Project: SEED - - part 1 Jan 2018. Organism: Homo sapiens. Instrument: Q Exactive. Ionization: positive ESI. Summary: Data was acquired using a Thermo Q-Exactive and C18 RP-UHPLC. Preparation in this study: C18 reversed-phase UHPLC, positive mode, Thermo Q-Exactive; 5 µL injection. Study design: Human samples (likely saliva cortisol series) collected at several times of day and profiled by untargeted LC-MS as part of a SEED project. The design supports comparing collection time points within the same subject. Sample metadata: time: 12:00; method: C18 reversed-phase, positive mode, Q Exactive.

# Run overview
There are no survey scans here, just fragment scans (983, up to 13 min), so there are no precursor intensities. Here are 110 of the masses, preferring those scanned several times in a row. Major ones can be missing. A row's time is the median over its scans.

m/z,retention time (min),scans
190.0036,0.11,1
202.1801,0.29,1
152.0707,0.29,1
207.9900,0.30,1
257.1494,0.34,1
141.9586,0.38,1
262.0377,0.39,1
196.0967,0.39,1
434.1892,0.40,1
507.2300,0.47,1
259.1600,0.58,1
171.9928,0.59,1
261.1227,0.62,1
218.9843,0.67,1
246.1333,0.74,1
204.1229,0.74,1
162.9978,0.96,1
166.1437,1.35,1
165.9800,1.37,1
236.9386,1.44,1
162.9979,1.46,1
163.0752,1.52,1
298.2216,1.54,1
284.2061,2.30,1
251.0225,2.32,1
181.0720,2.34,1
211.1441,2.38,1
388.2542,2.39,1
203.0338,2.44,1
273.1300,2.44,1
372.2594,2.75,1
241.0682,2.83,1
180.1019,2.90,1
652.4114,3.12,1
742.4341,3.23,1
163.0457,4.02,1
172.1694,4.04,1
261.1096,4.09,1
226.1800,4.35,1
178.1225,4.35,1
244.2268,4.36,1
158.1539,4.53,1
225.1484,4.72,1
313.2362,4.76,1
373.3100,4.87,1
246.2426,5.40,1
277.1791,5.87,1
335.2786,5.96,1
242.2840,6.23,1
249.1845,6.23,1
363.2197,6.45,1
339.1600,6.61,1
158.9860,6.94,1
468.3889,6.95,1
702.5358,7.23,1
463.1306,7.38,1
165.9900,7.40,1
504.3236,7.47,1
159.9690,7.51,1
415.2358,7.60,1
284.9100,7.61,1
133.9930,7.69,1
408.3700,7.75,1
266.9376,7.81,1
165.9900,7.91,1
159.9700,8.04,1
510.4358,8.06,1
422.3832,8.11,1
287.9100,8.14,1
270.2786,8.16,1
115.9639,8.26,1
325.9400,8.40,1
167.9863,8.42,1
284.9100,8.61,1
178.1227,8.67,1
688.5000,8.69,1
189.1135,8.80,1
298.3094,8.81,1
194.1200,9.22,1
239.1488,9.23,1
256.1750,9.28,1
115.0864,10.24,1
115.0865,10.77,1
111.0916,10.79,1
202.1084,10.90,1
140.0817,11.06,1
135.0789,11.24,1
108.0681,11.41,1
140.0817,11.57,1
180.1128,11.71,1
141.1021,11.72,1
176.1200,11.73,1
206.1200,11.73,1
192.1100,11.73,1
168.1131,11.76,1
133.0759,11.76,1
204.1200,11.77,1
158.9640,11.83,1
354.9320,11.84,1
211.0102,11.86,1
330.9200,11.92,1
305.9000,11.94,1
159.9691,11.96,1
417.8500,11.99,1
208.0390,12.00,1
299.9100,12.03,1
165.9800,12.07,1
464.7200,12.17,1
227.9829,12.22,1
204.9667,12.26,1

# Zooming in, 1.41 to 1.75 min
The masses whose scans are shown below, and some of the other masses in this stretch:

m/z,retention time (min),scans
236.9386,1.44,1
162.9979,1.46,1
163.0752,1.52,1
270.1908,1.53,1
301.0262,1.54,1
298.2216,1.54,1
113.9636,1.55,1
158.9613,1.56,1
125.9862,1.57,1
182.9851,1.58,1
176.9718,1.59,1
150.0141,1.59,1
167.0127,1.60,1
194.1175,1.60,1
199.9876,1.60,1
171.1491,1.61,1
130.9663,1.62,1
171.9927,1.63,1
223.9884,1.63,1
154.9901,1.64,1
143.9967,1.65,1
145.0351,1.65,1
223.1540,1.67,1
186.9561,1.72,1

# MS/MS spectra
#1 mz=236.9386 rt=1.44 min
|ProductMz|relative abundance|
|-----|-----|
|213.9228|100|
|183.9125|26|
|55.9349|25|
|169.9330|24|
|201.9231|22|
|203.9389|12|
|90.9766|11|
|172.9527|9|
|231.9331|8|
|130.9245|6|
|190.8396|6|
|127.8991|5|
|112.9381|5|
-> Reads as inorganic or metal-containing ion. Estimated probability 0.80.

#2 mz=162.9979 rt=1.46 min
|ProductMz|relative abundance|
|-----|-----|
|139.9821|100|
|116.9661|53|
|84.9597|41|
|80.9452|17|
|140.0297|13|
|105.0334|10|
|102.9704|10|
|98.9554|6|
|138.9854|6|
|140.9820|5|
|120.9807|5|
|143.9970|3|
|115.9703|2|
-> Reads as inorganic or metal-containing ion. This scan alone may not settle the call. Estimated probability 0.78.

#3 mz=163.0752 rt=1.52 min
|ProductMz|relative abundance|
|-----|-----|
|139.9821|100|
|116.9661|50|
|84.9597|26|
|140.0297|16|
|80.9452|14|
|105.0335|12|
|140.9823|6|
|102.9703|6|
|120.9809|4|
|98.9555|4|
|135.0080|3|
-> The ion is C10H11O2+. Much of the strong signal is not assigned to this ion.

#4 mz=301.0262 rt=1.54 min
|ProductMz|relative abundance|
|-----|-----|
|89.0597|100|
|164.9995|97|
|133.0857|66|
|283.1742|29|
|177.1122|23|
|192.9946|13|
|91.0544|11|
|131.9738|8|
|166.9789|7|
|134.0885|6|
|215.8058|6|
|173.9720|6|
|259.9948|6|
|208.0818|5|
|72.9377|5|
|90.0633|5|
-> Small ions: 91.0544 C7H7+, 89.0597 C4H9O2+. Commonly read as 89.0597 (polyethylene glycol unit), though other structures fit.

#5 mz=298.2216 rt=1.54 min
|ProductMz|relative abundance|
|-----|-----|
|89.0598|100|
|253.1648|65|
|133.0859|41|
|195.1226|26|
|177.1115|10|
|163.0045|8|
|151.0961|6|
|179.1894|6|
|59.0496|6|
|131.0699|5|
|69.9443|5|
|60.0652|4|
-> Neutral losses: C2H7N to 253.1648. Fragments: 253.1648 C11H25O6+, 133.0859 C6H13O3+, 89.0598 C4H9O2+. Tentative composition C13H32NO6+. Estimated probability 0.61.

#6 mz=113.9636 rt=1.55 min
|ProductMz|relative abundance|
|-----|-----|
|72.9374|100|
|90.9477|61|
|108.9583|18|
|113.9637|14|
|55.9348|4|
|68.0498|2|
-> Likely iron adduct ion: FeC2H4NO+. Estimated probability 0.97.

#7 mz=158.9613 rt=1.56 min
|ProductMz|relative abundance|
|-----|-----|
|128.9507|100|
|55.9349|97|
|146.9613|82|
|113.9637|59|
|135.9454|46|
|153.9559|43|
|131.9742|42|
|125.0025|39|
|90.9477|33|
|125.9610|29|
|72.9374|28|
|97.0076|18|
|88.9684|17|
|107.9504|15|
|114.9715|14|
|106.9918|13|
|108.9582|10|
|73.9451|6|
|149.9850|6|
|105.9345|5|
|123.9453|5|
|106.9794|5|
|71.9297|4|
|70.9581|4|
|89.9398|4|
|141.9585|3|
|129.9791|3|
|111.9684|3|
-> Reads as salt cluster ion. Estimated probability 0.80.

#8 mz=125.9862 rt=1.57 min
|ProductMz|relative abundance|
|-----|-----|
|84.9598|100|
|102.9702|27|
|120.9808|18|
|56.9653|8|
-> Likely calcium adduct ion: CaC3H4NO2+. Estimated probability 0.65.

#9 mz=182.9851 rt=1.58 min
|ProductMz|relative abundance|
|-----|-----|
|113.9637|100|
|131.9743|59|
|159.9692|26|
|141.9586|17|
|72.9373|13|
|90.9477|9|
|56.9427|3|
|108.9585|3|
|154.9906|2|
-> Reads as inorganic or metal-containing ion. Estimated probability 0.80.

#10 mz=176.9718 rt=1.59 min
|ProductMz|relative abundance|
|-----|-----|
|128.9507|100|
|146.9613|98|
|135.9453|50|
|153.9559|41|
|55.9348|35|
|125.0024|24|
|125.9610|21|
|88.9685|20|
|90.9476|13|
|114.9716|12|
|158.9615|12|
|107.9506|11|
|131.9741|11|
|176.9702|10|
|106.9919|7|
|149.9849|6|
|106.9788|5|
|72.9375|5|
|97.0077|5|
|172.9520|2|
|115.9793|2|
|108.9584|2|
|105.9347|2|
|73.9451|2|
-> Reads as inorganic or metal-containing ion. Estimated probability 0.80.

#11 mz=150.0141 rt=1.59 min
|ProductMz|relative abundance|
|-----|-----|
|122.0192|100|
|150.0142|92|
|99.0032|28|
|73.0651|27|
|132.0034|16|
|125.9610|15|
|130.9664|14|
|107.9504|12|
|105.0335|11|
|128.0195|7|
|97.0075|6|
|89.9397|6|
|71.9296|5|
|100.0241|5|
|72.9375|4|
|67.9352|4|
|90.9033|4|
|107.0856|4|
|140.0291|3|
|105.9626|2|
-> Neutral losses: H2O to 132.0034, CO to 122.0192.

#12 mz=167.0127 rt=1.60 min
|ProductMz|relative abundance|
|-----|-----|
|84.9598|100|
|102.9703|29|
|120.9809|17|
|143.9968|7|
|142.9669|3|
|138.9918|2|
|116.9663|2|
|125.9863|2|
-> Reads as inorganic or metal-containing ion. Estimated probability 0.80.

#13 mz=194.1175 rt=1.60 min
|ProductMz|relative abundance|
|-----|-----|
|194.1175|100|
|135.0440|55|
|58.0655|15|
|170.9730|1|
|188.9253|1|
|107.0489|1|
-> Neutral losses: C3H9N to 135.0440. Assigned product ions: 135.0440 C8H7O2+, 58.0655 C3H8N+. [M]+ of C11H16NO2; best candidate, uncertain: (4-carboxyphenyl)methyl-trimethylazanium, C[N+](C)(C)Cc1ccc(C(=O)O)cc1. Estimated probability 0.58.
Candidates for C11H16NO2 [M]+, with the chance of each:
- (4-carboxyphenyl)methyl-trimethylazanium, C[N+](C)(C)Cc1ccc(C(=O)O)cc1 (58%)
- (3-carboxyphenyl)methyl-trimethylazanium, C[N+](C)(C)Cc1cccc(C(=O)O)c1 (6%)
- none of these (36%)

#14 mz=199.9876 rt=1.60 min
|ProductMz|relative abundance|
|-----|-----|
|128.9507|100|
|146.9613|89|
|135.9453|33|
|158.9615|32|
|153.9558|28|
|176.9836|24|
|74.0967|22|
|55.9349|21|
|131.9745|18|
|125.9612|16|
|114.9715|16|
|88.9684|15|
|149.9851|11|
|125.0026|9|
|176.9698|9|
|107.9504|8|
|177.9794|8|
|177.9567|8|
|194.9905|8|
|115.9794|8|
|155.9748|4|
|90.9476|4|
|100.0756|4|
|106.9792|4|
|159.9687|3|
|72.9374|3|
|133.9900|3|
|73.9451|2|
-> Reads as inorganic or metal-containing ion. Estimated probability 0.80.

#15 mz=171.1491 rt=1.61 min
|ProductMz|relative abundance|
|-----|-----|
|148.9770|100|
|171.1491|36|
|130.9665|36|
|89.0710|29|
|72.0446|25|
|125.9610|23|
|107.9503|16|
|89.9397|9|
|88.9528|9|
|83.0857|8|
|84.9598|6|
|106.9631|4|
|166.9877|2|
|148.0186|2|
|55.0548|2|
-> Assigned product ions: 89.0710 C3H9N2O+, 83.0857 C6H11+, 72.0446 C3H6NO+. Tentative composition C9H19N2O+. Much of the strong signal is not assigned to this ion.

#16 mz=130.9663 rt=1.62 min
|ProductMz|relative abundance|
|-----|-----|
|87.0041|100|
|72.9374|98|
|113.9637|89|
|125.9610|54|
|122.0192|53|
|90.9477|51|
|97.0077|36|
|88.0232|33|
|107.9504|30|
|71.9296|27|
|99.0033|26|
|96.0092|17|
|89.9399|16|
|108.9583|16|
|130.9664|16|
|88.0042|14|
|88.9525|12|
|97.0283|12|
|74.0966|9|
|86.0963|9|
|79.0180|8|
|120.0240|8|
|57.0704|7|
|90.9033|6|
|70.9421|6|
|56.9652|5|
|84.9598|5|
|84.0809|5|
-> Likely iron adduct ion: FeC2H5NO2+. Estimated probability 0.97.

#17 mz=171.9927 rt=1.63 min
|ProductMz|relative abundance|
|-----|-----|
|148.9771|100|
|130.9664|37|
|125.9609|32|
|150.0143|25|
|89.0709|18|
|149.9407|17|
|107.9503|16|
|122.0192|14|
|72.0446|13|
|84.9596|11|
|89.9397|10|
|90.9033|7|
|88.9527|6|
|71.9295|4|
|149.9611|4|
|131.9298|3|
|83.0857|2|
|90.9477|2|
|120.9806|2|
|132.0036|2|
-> Reads as inorganic or metal-containing ion. Estimated probability 0.80.

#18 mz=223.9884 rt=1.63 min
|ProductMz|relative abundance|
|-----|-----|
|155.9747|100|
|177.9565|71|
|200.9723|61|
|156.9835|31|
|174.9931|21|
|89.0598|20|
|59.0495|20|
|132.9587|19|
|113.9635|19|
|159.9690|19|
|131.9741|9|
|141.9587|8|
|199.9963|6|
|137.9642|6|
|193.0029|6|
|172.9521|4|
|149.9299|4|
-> Reads as inorganic or metal-containing ion. Estimated probability 0.80.

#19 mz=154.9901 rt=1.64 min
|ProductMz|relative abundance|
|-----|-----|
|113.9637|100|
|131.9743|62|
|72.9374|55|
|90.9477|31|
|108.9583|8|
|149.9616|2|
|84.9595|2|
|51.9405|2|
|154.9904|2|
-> Reads as inorganic or metal-containing ion. Estimated probability 0.80.

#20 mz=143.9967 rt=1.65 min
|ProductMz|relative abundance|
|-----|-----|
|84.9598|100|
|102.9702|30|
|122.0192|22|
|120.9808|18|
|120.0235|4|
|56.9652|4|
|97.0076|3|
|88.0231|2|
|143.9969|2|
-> Reads as inorganic or metal-containing ion. Estimated probability 0.80.

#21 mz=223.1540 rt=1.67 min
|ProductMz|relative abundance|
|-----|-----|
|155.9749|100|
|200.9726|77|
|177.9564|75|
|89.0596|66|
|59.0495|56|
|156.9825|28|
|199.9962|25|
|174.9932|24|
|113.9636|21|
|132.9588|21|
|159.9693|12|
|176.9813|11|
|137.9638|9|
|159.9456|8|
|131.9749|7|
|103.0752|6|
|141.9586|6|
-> Fragment formulas: 103.0752 C5H11O2+, 89.0596 C4H9O2+, 59.0495 C3H7O+. Ion C10H23O5+, likely [M+H]+ of C10H22O5; structure open. Much of the strong signal is not assigned to this ion.

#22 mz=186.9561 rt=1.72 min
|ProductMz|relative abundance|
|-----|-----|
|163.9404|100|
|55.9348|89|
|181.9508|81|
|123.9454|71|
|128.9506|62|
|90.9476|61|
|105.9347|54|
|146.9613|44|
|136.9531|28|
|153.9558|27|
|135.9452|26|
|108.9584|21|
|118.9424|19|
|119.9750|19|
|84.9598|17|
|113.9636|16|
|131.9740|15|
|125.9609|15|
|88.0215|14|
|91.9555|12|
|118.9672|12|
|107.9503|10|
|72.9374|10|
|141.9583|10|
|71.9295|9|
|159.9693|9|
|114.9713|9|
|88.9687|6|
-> Reads as inorganic or metal-containing ion. Estimated probability 0.80.

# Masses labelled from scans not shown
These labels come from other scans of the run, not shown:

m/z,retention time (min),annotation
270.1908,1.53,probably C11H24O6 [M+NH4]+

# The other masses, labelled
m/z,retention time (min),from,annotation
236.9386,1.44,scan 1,probably an inorganic or metal-containing ion
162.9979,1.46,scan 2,probably an inorganic or metal-containing ion
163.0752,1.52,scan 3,probably C10H11O2+ (the spectrum may be mixed)
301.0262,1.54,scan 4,unknown
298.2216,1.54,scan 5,tentatively C13H32NO6+
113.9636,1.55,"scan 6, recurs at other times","probably an iron adduct ion (perhaps background, or a peak's tail)"
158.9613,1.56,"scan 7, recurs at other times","probably a salt cluster ion (perhaps background, or a peak's tail)"
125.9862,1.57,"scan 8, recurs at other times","probably a calcium adduct ion (perhaps background, or a peak's tail)"
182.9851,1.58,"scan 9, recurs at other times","probably an inorganic or metal-containing ion (perhaps background, or a peak's tail)"
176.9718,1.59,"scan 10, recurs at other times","probably an inorganic or metal-containing ion (perhaps background, or a peak's tail)"
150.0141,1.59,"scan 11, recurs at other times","unknown (perhaps background, or a peak's tail)"
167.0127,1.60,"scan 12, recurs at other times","probably an inorganic or metal-containing ion (perhaps background, or a peak's tail)"
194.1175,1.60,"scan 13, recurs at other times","tentatively (4-carboxyphenyl)methyl-trimethylazanium, C11H16NO2 [M]+, usually a lab contaminant (perhaps background, or a peak's tail)"
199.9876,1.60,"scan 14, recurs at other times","probably an inorganic or metal-containing ion (perhaps background, or a peak's tail)"
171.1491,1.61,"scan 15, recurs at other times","tentatively C9H19N2O+ (the spectrum may be mixed) (perhaps background, or a peak's tail)"
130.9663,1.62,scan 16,probably an iron adduct ion
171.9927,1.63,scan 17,probably an inorganic or metal-containing ion
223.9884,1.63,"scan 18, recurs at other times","probably an inorganic or metal-containing ion (perhaps background, or a peak's tail)"
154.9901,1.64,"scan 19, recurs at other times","probably an inorganic or metal-containing ion (perhaps background, or a peak's tail)"
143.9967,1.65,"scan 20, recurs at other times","probably an inorganic or metal-containing ion (perhaps background, or a peak's tail)"
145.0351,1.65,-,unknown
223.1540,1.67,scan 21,probably C10H22O5 [M+H]+ (the spectrum may be mixed)
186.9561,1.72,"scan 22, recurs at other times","probably an inorganic or metal-containing ion (perhaps background, or a peak's tail)"